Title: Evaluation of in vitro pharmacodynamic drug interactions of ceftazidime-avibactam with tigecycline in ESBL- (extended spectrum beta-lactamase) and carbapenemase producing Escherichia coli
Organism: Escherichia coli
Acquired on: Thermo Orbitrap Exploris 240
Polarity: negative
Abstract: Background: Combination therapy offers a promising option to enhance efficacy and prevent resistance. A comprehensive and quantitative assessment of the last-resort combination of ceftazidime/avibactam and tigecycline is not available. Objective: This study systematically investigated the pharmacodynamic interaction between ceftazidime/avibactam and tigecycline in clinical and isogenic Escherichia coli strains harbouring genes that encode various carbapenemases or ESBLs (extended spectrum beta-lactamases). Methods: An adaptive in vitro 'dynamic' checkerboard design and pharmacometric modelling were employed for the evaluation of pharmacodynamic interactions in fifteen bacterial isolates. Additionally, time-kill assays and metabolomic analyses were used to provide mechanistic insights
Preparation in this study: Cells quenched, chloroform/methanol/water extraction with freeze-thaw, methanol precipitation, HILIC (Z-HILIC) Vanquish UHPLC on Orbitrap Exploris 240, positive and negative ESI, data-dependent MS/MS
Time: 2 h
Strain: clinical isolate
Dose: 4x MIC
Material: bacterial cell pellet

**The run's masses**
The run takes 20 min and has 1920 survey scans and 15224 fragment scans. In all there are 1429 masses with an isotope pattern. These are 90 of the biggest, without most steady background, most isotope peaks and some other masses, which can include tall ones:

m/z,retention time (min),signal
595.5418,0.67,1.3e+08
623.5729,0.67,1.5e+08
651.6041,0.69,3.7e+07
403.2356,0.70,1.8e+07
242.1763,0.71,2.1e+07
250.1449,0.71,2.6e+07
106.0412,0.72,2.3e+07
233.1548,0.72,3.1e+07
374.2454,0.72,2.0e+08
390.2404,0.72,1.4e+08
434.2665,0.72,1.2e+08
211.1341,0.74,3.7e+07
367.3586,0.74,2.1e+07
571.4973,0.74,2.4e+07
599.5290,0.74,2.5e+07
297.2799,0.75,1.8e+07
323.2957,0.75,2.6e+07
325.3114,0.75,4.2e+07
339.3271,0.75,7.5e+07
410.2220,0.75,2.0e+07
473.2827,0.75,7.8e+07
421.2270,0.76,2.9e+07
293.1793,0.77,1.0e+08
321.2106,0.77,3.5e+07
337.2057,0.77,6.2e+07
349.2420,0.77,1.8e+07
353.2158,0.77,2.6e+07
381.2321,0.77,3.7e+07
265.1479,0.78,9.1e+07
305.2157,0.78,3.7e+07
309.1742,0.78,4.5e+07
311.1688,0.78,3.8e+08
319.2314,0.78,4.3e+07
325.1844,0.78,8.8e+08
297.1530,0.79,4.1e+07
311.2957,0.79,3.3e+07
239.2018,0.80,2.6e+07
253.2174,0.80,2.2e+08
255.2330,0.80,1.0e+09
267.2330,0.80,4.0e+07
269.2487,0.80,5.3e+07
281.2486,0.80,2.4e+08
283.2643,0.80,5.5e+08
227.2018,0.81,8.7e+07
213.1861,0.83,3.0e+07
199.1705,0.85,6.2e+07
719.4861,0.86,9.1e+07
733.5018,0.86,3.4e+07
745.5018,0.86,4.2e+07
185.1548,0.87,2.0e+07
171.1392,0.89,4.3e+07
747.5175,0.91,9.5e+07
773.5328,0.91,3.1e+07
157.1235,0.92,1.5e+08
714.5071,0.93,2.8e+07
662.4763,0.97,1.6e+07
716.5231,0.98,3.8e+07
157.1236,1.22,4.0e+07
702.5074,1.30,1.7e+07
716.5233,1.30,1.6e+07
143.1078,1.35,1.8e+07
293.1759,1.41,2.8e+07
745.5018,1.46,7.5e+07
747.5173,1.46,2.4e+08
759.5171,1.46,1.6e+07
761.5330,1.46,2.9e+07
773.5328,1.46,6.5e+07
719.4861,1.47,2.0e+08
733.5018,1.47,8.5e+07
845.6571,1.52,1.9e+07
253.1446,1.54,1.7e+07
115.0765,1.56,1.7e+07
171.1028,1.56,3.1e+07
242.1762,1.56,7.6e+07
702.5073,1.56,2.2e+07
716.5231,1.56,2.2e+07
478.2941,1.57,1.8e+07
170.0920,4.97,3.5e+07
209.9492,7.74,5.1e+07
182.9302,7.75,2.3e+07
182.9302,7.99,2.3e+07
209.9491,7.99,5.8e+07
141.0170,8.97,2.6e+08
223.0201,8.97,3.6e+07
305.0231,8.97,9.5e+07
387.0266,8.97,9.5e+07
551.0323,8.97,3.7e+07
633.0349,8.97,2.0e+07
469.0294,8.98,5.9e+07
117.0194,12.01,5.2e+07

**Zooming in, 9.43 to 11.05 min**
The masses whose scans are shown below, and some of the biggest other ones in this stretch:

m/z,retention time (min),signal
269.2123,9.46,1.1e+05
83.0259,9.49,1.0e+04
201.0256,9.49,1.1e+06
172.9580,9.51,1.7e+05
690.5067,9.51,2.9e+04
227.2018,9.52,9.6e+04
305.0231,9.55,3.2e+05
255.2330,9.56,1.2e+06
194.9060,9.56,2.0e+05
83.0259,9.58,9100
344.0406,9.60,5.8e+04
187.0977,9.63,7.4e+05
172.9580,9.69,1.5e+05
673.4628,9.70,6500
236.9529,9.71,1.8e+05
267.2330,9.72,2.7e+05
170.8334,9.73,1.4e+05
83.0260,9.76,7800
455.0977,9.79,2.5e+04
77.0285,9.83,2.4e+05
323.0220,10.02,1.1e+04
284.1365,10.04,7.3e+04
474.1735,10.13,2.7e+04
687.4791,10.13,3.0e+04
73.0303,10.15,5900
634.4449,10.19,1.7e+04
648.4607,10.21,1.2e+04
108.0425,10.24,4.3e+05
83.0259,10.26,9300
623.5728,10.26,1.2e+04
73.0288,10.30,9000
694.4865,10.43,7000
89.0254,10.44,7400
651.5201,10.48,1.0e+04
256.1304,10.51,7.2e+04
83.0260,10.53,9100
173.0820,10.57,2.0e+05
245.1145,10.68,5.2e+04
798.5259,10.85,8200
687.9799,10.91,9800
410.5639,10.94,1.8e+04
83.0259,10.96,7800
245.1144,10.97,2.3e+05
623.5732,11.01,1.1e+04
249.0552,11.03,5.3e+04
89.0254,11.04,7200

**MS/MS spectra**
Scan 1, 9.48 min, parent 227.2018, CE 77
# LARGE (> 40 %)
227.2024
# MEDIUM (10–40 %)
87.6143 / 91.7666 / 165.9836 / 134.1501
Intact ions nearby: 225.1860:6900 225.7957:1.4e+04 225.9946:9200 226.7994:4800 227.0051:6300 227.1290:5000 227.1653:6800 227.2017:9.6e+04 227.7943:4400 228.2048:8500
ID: Composition C14H27O2-; not identified further. Possibly formed in the source.

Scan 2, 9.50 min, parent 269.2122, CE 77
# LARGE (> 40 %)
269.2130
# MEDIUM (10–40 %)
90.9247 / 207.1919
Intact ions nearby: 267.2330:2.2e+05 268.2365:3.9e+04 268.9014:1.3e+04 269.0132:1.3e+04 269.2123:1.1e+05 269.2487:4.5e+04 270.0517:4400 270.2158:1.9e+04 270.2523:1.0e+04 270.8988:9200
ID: Composition C16H29O3-; not identified further. A better scan would help confirm this.

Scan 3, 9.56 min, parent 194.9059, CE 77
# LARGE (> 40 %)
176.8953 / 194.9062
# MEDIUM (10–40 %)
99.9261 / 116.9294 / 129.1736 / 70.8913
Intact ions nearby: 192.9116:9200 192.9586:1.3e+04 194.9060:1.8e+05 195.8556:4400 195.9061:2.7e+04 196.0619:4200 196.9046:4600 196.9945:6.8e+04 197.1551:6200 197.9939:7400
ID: Likely inorganic or metal-containing ion.

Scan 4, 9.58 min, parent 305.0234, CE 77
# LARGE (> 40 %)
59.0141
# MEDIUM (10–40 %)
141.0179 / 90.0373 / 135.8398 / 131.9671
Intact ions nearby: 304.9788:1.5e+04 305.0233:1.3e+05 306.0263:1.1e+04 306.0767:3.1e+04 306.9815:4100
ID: Reads as salt cluster ion (C8H12O8Na3-). A better scan would help confirm this.

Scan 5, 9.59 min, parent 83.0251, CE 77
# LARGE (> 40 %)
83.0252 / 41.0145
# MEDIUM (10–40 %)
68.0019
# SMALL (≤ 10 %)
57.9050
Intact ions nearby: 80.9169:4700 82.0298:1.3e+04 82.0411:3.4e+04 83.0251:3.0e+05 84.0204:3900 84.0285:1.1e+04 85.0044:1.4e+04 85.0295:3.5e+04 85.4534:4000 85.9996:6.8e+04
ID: Ion C3H3N2O-, likely [M-H]- of C3H4N2O; structure open.
Peaks: 83.0252 C3H3N2O- (precursor) | 68.0019 C2N2O-•

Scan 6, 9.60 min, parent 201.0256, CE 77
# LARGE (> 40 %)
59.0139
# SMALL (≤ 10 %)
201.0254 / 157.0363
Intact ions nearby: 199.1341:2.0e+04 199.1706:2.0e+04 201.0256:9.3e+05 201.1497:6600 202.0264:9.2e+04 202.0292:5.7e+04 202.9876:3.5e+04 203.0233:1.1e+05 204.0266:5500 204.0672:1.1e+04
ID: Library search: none. Formula candidates: C5H13O4S2- 0.28.

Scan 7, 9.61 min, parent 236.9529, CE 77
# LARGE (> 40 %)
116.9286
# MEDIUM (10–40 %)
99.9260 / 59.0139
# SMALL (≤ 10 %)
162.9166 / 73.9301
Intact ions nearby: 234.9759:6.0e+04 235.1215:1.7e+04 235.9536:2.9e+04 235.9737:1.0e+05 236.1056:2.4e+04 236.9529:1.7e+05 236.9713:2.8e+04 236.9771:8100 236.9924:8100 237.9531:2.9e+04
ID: Likely metal adduct ion.

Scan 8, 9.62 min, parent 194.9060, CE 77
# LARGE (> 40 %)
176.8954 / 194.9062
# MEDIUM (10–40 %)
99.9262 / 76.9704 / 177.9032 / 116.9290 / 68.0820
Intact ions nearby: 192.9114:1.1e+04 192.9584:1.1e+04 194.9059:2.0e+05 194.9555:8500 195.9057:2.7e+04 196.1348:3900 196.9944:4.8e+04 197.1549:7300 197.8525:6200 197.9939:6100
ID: Likely inorganic or metal-containing ion.

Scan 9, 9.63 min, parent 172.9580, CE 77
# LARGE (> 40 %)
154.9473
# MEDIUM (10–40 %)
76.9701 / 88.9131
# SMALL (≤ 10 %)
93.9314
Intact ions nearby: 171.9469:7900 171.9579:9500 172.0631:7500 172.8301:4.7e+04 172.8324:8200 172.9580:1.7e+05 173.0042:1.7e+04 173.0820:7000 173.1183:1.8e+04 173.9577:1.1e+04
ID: Tentative composition C2H5O5S2-. A better scan would help confirm this.
Peaks: 154.9473 C2H3O4S2- (H2O lost) | 76.9701 CHO2S- (CH4O3S lost)

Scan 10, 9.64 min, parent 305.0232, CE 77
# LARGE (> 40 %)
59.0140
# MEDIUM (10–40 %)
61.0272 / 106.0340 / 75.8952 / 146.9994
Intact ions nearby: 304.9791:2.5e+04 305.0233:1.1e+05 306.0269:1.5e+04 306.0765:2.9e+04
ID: Reads as salt cluster ion (C8H12O8Na3-). A better scan would help confirm this.

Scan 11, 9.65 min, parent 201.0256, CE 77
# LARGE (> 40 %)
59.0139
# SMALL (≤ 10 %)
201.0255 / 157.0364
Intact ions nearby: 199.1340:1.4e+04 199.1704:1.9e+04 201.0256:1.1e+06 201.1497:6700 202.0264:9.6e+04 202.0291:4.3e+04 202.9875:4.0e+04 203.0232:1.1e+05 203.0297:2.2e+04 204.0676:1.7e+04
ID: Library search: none. Formula candidates: C5H13O4S2- 0.35.

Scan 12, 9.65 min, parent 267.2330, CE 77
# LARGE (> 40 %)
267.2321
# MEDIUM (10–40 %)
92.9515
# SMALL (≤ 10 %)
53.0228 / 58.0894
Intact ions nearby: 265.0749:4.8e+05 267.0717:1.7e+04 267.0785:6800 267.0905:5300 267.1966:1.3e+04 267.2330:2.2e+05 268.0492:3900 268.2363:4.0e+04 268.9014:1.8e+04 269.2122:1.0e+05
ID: Tentative composition C17H31O2-.

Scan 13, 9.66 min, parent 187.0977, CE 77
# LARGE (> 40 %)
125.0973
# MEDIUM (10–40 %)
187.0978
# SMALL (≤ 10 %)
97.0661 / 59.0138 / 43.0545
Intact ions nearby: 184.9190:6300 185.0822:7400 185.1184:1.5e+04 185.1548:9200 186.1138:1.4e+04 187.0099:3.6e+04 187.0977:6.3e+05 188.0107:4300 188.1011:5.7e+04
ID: Tentatively Azelaic acid, O=C(O)CCCCCCCC(=O)O or a related isomer (C9H16O4, [M-H]-). Likely class: Fatty Acyls.
Peaks: 187.0978 C9H15O4- (precursor) | 125.0973 C8H13O- (CH2O3 lost) | 97.0661 C6H9O- (C3H6O3 lost) | 59.0138 C2H3O2- | 43.0545 C3H7-
Ranked candidates for C9H16O4 [M-H]-: Azelaic acid, O=C(O)CCCCCCCC(=O)O, p=0.36 | 3-ethylheptanedioic acid, CCC(CCCC(=O)O)CC(=O)O, p=0.06 | 3,4-dimethylheptanedioic acid, CC(CCC(=O)O)C(C)CC(=O)O, p=0.05 | something else, p=0.53

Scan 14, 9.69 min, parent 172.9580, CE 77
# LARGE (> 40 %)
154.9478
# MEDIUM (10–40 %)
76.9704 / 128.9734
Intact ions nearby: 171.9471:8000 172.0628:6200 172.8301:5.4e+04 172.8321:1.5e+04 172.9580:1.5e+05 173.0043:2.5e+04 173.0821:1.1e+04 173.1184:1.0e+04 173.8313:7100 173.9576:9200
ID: Tentative composition C2H5O5S2-.
Peaks: 154.9478 C2H3O4S2- (H2O lost) | 76.9704 CHO2S- (CH4O3S lost)

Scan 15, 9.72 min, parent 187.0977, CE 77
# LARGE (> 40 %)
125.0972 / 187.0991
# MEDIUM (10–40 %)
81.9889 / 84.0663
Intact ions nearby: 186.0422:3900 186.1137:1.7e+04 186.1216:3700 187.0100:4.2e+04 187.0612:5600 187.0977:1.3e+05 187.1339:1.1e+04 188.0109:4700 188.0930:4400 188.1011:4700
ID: Ion C9H15O4-, likely [M-H]- of C9H16O4; structure open.
Peaks: 187.0991 C9H15O4- (precursor) | 125.0972 C8H13O- (CH2O3 lost)
Ranked candidates for C9H16O4 [M-H]-: Azelaic acid, O=C(O)CCCCCCCC(=O)O, p=0.43 | something else, p=0.57

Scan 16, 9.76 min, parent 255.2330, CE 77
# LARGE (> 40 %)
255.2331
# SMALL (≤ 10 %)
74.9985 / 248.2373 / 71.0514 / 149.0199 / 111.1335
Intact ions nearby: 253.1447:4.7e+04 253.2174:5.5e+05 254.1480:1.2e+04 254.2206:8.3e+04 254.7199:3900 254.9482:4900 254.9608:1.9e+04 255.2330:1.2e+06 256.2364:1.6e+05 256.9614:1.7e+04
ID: Composition C16H31O2-; not identified further. Possibly formed in the source.

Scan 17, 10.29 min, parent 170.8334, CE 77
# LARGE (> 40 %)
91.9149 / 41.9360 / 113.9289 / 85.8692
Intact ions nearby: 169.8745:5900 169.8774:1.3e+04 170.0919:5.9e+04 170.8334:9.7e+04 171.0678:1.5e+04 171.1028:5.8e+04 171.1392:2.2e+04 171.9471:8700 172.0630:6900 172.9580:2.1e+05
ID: Likely inorganic or metal-containing ion. The spectrum may be mixed.

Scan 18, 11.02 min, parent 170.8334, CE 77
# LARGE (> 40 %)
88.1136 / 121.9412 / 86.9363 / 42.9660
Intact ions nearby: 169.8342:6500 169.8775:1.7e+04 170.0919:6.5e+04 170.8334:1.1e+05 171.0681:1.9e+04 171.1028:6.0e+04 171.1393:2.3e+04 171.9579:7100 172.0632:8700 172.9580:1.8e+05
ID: Likely inorganic or metal-containing ion. The spectrum may be mixed.

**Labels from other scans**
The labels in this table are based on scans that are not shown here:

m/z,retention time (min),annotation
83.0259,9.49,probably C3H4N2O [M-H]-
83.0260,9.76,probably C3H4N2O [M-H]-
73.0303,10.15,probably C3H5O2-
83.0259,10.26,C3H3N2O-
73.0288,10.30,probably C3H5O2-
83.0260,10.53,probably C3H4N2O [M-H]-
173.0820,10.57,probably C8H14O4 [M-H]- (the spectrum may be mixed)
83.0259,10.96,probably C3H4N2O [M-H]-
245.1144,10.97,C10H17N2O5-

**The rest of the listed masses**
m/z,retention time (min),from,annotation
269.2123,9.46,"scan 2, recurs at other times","probably C16H29O3- (perhaps background, or a peak's tail)"
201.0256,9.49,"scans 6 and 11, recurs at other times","unassigned (perhaps background, or a peak's tail)"
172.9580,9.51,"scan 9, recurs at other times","tentatively C2H5O5S2- (perhaps background, or a peak's tail)"
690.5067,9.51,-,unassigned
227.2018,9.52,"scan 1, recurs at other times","probably C14H27O2- (perhaps background, or a peak's tail)"
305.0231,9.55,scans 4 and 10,probably a salt cluster ion
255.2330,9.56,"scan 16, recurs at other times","probably C16H31O2- (perhaps background, or a peak's tail)"
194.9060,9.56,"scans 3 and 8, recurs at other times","probably an inorganic or metal-containing ion (perhaps background, or a peak's tail)"
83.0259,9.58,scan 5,probably C3H4N2O [M-H]-
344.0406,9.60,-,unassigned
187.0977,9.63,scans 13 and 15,"tentatively Azelaic acid or an isomer, C9H16O4 [M-H]-"
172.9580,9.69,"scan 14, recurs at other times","tentatively C2H5O5S2- (perhaps background, or a peak's tail)"
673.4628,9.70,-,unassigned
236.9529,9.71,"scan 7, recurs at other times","probably a metal adduct ion (perhaps background, or a peak's tail)"
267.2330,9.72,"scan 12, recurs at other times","tentatively C17H31O2- (perhaps background, or a peak's tail)"
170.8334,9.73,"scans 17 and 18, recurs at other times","probably an inorganic or metal-containing ion (perhaps background, or a peak's tail)"
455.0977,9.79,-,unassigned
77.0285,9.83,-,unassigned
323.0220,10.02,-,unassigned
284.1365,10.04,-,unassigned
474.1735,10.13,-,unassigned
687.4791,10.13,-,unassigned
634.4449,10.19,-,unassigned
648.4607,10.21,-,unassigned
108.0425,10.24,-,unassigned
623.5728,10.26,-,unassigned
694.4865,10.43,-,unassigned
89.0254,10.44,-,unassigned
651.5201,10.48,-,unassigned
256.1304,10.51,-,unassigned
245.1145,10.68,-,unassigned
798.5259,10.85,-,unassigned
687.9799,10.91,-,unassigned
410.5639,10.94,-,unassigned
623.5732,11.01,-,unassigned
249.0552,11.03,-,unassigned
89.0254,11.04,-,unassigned